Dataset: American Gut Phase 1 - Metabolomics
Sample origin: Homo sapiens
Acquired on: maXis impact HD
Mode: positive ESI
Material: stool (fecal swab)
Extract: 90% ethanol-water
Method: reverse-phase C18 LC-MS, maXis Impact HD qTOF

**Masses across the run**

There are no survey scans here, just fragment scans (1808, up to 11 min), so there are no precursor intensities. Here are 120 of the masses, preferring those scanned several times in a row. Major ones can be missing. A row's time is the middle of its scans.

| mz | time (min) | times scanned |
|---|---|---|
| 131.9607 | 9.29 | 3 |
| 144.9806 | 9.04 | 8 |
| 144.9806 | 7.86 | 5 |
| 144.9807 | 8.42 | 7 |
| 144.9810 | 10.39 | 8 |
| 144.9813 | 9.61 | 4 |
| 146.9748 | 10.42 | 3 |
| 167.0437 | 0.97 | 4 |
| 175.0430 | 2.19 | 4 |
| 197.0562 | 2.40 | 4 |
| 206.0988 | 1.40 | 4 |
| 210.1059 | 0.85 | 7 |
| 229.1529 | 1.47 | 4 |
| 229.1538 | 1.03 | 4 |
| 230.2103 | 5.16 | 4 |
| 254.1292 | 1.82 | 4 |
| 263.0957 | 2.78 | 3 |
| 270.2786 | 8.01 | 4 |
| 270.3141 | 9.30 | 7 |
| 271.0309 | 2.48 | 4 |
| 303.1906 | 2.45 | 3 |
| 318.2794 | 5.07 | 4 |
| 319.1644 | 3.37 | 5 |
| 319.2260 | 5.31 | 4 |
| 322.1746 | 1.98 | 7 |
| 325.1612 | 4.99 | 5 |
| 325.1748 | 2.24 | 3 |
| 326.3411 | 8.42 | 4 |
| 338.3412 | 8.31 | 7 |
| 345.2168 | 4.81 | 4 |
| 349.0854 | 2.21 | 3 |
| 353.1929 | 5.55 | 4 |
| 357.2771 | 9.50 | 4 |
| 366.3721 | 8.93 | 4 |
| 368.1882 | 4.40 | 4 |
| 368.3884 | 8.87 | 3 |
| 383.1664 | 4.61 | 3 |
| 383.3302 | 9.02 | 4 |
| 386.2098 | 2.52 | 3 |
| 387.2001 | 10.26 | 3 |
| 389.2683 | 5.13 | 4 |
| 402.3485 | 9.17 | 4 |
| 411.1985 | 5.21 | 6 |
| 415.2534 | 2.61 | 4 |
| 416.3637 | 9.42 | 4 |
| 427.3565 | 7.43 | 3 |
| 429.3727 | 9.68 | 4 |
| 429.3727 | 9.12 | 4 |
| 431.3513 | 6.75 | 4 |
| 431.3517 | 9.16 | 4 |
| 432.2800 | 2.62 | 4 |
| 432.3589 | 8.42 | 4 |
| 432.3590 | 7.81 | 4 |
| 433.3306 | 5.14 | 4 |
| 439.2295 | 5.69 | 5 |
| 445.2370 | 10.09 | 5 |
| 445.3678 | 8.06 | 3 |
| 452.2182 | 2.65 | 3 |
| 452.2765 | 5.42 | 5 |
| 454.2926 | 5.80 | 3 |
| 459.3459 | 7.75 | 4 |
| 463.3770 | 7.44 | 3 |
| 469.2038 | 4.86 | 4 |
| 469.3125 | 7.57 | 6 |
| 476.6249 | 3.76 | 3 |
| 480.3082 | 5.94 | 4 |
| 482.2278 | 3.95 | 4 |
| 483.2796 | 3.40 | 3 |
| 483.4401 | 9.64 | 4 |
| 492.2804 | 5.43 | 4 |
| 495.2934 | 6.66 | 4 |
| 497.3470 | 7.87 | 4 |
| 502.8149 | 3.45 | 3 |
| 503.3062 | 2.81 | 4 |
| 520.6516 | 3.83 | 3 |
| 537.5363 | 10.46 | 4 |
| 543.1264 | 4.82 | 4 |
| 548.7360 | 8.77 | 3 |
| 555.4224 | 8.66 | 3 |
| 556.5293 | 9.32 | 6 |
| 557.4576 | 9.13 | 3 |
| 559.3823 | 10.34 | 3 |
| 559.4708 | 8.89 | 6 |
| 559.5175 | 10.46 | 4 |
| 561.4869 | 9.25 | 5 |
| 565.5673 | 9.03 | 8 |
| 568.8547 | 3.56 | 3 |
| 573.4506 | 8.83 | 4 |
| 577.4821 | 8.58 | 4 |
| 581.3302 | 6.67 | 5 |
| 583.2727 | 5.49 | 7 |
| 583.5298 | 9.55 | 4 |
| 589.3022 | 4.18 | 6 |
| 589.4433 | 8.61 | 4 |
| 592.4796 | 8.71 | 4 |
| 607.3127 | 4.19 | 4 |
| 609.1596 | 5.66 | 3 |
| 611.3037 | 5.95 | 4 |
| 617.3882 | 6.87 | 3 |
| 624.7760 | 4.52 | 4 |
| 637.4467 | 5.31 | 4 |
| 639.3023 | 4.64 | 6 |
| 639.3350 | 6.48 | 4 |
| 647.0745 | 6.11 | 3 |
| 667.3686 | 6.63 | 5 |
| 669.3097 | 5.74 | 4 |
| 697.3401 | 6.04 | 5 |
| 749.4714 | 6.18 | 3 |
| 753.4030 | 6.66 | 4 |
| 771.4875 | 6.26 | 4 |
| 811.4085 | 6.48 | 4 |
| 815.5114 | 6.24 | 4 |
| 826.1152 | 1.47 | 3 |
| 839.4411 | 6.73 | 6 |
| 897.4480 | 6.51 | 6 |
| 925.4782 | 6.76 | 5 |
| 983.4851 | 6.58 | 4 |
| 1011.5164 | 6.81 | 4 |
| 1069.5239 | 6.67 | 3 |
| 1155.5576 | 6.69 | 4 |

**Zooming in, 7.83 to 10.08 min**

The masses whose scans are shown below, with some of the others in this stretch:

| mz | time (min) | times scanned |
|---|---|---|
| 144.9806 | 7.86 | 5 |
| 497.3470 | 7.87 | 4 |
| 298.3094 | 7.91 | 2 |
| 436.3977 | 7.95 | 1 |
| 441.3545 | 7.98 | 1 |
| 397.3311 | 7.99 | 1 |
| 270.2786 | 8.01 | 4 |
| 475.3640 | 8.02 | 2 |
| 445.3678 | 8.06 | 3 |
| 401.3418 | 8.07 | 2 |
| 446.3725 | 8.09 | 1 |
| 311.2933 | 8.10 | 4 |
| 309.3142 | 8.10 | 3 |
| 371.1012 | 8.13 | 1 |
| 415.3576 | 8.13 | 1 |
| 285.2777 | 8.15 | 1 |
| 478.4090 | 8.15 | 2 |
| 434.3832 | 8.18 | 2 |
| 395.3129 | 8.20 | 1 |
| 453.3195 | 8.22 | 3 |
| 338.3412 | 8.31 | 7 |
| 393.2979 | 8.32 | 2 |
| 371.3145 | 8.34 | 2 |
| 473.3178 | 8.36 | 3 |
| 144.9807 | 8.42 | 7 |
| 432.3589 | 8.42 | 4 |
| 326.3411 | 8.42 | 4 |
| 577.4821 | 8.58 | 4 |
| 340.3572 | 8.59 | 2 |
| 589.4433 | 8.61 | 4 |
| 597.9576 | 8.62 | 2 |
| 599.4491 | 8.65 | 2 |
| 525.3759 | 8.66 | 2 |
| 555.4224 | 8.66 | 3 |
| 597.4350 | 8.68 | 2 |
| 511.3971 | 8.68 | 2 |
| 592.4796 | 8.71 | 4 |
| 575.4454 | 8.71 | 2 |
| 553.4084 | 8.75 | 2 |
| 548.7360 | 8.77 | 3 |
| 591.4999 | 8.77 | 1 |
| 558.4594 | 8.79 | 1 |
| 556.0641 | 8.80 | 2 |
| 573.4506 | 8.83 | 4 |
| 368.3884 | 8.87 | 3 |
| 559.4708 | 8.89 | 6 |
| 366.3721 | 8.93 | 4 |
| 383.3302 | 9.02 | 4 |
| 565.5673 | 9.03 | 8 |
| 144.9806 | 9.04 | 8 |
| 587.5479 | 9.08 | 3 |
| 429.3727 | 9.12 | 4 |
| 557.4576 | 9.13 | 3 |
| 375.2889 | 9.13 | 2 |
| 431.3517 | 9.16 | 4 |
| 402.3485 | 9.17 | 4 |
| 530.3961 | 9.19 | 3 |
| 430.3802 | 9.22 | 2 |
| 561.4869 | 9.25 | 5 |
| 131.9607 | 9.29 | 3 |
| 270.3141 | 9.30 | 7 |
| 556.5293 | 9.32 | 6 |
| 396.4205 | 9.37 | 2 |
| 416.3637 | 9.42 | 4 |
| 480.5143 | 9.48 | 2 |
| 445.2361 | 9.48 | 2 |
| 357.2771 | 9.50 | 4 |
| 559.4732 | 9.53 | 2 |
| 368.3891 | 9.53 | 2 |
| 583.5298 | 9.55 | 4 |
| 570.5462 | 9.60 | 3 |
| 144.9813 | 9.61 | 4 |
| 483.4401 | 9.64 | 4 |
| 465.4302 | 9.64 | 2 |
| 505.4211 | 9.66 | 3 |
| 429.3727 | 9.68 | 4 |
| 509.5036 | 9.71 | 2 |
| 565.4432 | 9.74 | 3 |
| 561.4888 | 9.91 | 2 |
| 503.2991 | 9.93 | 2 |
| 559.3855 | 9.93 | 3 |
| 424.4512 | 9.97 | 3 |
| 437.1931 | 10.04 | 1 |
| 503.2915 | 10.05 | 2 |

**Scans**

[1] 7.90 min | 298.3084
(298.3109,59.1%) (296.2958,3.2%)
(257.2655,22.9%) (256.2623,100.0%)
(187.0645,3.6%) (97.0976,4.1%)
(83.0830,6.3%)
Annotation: C19H40NO+; most likely C19H39NO as [M+H]+. No structure assigned. A better scan would help confirm this. Confidence 0.82.
Peak formulas, by exact mass:
256.2623: C16H34NO+ loss of C3H6
298.3109: C19H40NO+ precursor

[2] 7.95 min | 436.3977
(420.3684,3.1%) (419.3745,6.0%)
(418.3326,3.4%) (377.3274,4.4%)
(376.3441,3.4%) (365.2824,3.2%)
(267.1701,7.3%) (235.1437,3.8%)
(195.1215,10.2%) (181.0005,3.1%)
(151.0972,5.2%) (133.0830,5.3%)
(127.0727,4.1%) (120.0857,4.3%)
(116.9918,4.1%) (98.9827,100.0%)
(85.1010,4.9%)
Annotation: Ion formula probably C24H54NO5+. A better scan would help confirm this. Some main peaks are unassigned, so the spectrum may be mixed.

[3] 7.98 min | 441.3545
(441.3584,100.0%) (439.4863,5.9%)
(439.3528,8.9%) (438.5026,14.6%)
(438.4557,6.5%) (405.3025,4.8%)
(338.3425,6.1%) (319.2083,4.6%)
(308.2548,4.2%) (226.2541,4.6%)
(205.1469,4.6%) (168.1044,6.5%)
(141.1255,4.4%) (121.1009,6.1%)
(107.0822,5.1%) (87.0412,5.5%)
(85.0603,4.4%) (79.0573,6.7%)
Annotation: Ion formula probably C26H49O5+. A better scan would help confirm this.

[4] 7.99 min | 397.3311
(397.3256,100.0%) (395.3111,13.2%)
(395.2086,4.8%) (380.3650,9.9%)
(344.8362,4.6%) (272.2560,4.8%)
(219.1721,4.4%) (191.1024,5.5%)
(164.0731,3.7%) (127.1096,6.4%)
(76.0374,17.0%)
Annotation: Ion formula probably C22H46NaO4+. This ion alone may not settle the call.

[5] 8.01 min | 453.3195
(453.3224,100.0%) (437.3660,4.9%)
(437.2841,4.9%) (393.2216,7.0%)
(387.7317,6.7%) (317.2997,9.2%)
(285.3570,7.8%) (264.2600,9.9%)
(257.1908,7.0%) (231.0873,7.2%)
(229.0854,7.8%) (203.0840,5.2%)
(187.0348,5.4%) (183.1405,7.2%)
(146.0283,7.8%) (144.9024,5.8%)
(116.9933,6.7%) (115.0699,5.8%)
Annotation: Ion formula probably C26H45O6+. A better scan would help confirm this.

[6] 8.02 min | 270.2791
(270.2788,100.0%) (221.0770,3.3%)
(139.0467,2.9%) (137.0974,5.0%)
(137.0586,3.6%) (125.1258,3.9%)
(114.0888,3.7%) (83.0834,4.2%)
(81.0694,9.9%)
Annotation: Ion formula probably C17H36NO+.

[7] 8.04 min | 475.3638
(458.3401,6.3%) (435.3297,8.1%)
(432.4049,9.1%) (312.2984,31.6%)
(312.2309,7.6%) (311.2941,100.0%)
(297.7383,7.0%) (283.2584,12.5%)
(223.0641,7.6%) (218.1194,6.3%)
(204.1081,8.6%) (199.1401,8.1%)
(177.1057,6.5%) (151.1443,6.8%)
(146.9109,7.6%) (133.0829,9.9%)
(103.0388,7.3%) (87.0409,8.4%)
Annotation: Ion formula probably C26H51O7+. A better scan would help confirm this. Confidence 0.89.
Peak formulas, by exact mass:
103.0388: C4H7O3+
311.2941: C20H39O2+
435.3297: C23H47O7+ loss of C3H4

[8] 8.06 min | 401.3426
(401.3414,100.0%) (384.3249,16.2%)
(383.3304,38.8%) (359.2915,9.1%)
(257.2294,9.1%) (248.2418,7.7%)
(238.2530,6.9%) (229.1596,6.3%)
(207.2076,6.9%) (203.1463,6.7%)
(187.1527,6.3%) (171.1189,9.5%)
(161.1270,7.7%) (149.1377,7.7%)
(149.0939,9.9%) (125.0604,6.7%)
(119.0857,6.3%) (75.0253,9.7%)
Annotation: Ion formula probably C27H45O2+.

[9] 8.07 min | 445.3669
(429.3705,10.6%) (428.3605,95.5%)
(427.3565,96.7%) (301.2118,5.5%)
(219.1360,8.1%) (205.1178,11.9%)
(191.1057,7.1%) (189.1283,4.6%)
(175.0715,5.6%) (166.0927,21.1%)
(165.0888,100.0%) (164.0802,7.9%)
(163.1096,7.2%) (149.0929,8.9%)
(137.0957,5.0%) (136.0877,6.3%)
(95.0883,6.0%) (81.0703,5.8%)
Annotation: Composition C29H49O3+; not identified further. A better scan would help confirm this. Some main peaks are unassigned, so the spectrum may be mixed.

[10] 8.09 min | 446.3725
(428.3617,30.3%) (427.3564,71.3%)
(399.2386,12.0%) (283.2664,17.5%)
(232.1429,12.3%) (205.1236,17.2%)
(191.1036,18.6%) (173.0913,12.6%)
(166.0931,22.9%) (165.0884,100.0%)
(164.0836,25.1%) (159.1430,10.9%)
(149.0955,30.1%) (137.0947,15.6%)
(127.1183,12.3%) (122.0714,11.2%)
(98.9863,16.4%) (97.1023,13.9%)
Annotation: Ion formula probably C27H48N3O2+. A better scan would help confirm this. Confidence 0.75.
Peak formulas, by exact mass:
122.0714: C6H8N3+
137.0947: C7H11N3+•
149.0955: C10H13O+
164.0836: C10H12O2+•
165.0884: C8H11N3O+•
232.1429: C13H18N3O+
427.3564: C27H45N3O+•

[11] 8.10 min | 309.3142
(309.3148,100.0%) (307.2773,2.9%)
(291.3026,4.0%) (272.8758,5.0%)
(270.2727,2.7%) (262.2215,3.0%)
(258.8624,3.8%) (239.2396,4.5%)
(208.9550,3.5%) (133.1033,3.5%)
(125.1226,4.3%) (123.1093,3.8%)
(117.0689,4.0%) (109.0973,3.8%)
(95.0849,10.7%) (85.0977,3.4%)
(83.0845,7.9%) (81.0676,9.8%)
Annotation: Composition C21H41O+; not identified further. A better scan would help confirm this.

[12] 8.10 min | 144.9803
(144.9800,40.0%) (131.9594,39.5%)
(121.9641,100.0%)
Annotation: Likely inorganic or metal-containing ion. Confidence 0.80.

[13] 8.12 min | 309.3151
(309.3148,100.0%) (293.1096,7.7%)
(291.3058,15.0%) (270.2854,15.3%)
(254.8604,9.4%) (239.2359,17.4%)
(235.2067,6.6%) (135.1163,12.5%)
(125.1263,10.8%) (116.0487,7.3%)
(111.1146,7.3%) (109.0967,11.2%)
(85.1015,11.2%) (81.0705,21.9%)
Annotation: Ion formula probably C21H41O+. Confidence 0.81.
Peak formulas, by exact mass:
81.0705: C6H9+
85.1015: C6H13+
135.1163: C10H15+
239.2359: C16H31O+ loss of C5H10
291.3058: C21H39+ loss of H2O
309.3148: C21H41O+ precursor
Chance of each structure for C21H40O [M+H]+:
13% 6Z,9Z-Heneicosadien-11R-ol, CCCCCC=CCC=CC(O)CCCCCCCCCC
87% something else

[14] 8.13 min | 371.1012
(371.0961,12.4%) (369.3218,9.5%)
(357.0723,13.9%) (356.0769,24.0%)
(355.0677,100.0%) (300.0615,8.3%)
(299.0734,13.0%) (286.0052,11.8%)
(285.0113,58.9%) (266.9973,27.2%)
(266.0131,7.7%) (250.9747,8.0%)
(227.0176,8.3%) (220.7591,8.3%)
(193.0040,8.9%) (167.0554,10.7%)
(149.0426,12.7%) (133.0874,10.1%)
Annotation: Likely siloxane background ion. Confidence 0.95.

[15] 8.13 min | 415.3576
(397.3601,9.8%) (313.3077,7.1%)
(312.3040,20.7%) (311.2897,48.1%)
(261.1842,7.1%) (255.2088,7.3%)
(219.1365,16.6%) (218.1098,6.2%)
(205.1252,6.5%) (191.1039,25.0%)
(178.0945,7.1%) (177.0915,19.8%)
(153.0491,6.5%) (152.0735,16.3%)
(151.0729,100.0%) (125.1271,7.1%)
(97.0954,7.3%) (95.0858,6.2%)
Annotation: Ion formula probably C28H47O2+. Some main peaks are unassigned, so the spectrum may be mixed.

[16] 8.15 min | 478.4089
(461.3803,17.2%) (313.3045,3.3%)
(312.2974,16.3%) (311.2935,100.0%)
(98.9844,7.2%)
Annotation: Composition C26H56NO6+; not identified further. Some main peaks are unassigned, so the spectrum may be mixed.

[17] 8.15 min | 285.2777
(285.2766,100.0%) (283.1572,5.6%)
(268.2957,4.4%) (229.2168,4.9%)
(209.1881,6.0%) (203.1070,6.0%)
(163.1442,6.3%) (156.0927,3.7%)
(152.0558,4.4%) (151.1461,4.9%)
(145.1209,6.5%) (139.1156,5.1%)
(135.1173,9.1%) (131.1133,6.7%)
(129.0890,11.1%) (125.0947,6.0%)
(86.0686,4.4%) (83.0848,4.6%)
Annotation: Composition C18H37O2+; not identified further. A better scan would help confirm this.

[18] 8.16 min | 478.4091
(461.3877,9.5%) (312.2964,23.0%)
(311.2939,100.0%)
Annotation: Composition C26H56NO6+; not identified further. Some main peaks are unassigned, so the spectrum may be mixed.

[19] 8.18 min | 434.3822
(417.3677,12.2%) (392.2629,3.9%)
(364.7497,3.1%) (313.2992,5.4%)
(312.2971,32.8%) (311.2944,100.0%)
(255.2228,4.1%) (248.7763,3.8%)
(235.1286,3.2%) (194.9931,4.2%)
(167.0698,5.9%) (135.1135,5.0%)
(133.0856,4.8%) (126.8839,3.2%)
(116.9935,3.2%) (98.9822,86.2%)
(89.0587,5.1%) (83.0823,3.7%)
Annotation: Composition C24H52NO5+; not identified further. Some main peaks are unassigned, so the spectrum may be mixed.

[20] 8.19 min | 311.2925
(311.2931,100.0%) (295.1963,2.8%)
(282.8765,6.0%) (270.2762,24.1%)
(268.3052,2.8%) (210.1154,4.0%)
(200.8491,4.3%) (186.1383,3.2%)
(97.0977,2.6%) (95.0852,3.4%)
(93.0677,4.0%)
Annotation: Ion formula probably C20H39O2+. A better scan would help confirm this.

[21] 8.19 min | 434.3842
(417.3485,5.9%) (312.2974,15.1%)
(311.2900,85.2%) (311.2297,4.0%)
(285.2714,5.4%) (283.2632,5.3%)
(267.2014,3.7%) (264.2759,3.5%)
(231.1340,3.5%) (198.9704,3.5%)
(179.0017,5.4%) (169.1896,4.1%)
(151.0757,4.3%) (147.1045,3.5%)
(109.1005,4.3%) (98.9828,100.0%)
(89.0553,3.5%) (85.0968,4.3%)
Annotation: Composition C24H52NO5+; not identified further. Some main peaks are unassigned, so the spectrum may be mixed.

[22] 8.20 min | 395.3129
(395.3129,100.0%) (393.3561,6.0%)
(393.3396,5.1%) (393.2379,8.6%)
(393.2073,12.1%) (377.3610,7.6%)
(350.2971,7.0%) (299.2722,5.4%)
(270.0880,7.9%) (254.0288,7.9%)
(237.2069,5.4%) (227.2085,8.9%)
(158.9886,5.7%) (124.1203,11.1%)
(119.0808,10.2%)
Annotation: Ion formula probably C24H43O4+. A better scan would help confirm this.

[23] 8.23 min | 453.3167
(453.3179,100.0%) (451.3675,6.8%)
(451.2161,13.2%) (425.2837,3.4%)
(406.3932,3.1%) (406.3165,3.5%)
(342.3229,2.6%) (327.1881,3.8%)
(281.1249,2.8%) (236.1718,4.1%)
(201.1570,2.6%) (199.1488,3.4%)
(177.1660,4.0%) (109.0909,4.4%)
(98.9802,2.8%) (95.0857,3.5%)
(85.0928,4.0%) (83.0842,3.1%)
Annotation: Mass differences fit C2H4 to 425.2837. By mass alone: 95.0857 C7H11+.

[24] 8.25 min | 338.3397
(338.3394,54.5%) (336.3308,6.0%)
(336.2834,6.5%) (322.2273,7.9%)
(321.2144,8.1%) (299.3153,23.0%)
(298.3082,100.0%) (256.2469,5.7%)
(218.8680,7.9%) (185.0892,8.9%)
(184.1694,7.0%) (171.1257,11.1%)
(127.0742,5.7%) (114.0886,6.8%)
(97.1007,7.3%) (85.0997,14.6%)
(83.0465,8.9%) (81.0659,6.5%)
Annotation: Ion formula probably C22H44NO+. A better scan would help confirm this. Confidence 0.89.
Peak formulas, by exact mass:
97.1007: C7H13+
184.1694: C11H22NO+
298.3082: C19H40NO+ loss of C3H4
338.3394: C22H44NO+ precursor

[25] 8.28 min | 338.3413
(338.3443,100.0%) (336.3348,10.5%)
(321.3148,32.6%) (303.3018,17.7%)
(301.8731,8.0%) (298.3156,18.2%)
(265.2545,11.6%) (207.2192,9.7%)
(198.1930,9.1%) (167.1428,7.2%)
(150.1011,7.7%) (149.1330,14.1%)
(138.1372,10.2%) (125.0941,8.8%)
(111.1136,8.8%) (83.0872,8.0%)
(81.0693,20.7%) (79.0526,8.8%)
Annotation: Mass differences fit NH3 to 321.3148. By mass alone: 81.0693 C6H9+.

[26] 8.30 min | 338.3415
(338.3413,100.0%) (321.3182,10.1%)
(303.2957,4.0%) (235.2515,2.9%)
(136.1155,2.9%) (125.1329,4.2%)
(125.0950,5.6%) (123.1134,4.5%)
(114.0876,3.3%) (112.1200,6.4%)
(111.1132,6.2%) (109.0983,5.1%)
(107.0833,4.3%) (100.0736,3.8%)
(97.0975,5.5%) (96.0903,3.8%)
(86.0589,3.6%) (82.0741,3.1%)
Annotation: Composition C22H44NO+; not identified further.

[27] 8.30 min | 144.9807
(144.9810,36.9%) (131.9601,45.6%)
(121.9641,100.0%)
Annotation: Likely inorganic or metal-containing ion. Confidence 0.80.

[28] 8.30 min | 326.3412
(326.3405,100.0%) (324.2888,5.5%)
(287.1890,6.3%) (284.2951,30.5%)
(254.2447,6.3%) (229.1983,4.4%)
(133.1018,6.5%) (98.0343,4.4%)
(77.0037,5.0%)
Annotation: Ion formula probably C21H44NO+.

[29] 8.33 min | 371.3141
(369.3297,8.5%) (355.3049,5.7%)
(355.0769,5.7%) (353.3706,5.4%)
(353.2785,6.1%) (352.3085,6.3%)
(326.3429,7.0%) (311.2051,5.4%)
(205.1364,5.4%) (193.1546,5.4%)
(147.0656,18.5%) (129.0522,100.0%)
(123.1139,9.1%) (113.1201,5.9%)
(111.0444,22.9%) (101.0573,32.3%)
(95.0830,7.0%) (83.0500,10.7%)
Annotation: Composition C22H43O4+; not identified further. A better scan would help confirm this. Some main peaks are unassigned, so the spectrum may be mixed.

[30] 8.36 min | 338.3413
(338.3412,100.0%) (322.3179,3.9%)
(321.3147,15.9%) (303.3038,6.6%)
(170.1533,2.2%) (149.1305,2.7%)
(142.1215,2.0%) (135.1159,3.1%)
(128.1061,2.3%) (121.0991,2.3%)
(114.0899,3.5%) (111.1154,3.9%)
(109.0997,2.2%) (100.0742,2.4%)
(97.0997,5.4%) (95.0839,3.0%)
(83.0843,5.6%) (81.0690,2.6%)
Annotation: Composition C22H44NO+; not identified further. A better scan would help confirm this.

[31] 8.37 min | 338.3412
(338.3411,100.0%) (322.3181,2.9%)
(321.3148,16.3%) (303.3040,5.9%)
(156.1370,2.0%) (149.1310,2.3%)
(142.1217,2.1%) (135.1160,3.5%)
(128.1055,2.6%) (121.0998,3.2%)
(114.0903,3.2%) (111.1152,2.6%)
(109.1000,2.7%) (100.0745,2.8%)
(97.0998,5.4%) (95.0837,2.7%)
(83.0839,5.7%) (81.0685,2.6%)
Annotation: Likely the lipid FA 22:1 amide (C22H43NO, [M+H]+). A better scan would help confirm this. Confidence 0.82.
Peak formulas, by exact mass:
109.1000: C8H13+
114.0903: C6H12NO+
135.1160: C10H15+
142.1217: C8H16NO+
156.1370: C9H18NO+
303.3040: C22H39+ loss of H2O + NH3
321.3148: C22H41O+ loss of NH3
338.3411: C22H44NO+ precursor

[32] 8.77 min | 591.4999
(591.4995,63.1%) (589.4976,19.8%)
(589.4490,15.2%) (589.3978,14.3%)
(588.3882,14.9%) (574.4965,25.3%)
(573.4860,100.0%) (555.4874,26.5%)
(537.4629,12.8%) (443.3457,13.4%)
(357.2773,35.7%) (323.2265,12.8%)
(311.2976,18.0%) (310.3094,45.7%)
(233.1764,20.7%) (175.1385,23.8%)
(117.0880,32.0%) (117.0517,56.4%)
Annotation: Ion formula probably C37H67O5+. Some main peaks are unassigned, so the spectrum may be mixed.

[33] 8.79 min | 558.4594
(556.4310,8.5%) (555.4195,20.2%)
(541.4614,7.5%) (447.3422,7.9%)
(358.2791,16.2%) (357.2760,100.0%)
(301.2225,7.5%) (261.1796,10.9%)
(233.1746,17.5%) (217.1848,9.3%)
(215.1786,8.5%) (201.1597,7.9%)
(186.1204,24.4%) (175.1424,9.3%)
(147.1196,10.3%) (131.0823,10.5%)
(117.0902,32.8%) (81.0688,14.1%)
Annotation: By mass alone: 81.0688 C6H9+.

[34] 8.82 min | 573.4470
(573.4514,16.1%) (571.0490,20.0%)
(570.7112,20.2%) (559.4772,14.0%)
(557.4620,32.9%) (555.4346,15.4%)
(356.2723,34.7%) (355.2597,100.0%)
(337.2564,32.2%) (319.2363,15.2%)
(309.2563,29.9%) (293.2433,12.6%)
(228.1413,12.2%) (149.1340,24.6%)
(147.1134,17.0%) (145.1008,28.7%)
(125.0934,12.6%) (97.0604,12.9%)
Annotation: Ion formula probably C36H61O5+. A better scan would help confirm this.

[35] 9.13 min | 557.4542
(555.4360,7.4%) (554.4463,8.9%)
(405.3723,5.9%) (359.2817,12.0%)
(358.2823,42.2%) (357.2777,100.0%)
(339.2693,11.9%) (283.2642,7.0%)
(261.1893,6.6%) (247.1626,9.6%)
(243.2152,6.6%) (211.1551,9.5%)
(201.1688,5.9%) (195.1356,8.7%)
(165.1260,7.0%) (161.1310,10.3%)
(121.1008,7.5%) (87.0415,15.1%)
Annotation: Ion formula probably C36H61O4+. Confidence 0.84.
Peak formulas, by exact mass:
121.1008: C9H13+
165.1260: C11H17O+
283.2642: C18H35O2+
339.2693: C24H35O+
357.2777: C24H37O2+
405.3723: C27H49O2+

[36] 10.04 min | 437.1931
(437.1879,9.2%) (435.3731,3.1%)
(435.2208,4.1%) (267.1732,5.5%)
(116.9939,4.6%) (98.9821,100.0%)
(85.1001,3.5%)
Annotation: Formula candidates: C22H30KN4O3+, score 0.68. If right, neutral C22H30N4O3, [M+K]+.

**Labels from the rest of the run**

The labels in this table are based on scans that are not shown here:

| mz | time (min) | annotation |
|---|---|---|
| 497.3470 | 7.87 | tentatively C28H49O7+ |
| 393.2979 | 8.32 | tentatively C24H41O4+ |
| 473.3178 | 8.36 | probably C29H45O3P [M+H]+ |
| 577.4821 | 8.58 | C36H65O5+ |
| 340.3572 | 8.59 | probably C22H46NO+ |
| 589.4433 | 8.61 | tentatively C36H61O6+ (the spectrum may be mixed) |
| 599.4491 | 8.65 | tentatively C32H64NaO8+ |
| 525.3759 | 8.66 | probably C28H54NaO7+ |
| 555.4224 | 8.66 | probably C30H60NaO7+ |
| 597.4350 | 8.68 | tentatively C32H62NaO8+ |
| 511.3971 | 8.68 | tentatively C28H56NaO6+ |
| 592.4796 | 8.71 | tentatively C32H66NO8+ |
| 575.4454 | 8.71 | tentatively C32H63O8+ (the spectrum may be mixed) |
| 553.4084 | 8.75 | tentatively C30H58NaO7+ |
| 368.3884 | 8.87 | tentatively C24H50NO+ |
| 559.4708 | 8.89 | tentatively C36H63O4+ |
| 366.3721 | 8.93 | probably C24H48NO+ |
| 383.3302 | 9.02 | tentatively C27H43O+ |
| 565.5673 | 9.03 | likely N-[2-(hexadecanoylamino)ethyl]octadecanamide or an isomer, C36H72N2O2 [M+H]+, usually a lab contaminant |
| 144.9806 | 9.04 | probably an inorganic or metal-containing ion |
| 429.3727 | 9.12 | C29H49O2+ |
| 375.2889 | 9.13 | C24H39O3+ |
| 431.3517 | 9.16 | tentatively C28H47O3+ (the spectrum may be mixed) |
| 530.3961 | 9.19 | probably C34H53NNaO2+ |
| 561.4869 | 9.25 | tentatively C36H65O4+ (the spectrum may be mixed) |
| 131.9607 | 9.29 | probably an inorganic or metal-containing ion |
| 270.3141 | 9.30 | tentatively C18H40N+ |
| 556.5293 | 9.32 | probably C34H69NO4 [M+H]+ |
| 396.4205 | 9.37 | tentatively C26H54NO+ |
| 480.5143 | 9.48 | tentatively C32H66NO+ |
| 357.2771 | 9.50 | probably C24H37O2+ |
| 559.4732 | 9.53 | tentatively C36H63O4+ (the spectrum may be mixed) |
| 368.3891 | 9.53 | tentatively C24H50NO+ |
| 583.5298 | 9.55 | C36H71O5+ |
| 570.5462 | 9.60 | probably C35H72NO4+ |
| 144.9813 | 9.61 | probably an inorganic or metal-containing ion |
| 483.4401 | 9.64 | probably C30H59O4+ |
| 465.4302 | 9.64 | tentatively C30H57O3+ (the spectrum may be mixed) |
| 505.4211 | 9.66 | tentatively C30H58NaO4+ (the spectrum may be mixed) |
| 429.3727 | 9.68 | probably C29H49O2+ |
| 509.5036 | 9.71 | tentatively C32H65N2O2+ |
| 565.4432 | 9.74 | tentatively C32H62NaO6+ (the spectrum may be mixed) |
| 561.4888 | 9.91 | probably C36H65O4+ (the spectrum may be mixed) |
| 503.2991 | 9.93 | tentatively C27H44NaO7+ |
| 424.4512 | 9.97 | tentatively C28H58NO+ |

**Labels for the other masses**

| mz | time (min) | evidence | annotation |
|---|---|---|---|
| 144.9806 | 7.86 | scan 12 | probably an inorganic or metal-containing ion |
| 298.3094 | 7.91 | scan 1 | probably C19H39NO [M+H]+ |
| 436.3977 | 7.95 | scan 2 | tentatively C24H54NO5+ (the spectrum may be mixed) |
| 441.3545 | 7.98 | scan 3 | tentatively C26H49O5+ |
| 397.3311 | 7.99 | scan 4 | tentatively C22H46NaO4+ |
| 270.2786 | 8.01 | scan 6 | tentatively C17H36NO+ |
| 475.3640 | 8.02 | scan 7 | tentatively C26H51O7+ |
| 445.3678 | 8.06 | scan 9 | probably C29H49O3+ (the spectrum may be mixed) |
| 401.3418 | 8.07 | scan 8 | tentatively C27H45O2+ |
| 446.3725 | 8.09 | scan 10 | tentatively C27H48N3O2+ |
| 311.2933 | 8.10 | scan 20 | tentatively C20H39O2+ |
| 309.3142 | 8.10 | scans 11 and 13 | probably C21H41O+ |
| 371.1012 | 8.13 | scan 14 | probably a siloxane background ion |
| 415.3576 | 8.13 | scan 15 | tentatively C28H47O2+ (the spectrum may be mixed) |
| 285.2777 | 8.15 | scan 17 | probably C18H37O2+ |
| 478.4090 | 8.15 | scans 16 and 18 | probably C26H56NO6+ (the spectrum may be mixed) |
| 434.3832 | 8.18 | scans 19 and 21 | probably C24H52NO5+ (the spectrum may be mixed) |
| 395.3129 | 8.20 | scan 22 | tentatively C24H43O4+ |
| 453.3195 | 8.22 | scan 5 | tentatively C26H45O6+ |
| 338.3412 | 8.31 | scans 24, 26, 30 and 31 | likely FA 22:1 amide, C22H43NO [M+H]+, usually a lab contaminant |
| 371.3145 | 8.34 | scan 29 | probably C22H43O4+ (the spectrum may be mixed) |
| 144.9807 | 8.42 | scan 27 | probably an inorganic or metal-containing ion |
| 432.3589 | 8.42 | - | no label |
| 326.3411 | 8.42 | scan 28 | tentatively C21H44NO+ |
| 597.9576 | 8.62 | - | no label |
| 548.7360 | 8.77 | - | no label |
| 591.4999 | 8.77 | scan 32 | tentatively C37H67O5+ (the spectrum may be mixed) |
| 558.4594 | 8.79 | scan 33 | no label |
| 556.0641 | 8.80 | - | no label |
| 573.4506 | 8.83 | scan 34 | tentatively C36H61O5+ |
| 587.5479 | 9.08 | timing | probably [M+Na]+ of the molecule that gives 565.5673 (likely N-[2-(hexadecanoylamino)ethyl]octadecanamide or an isomer), usually a lab contaminant |
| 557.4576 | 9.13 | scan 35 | tentatively C36H61O4+ |
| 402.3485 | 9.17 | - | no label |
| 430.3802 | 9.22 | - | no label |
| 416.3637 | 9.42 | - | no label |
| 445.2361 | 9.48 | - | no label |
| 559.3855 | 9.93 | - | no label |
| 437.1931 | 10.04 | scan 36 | no label |
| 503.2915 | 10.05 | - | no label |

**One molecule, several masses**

- At 9.03 min, 2 masses probably come from one molecule, likely N-[2-(hexadecanoylamino)ethyl]octadecanamide or an isomer (C36H72N2O2), usually a lab contaminant: 565.5673 [M+H]+ and 587.5479 [M+Na]+.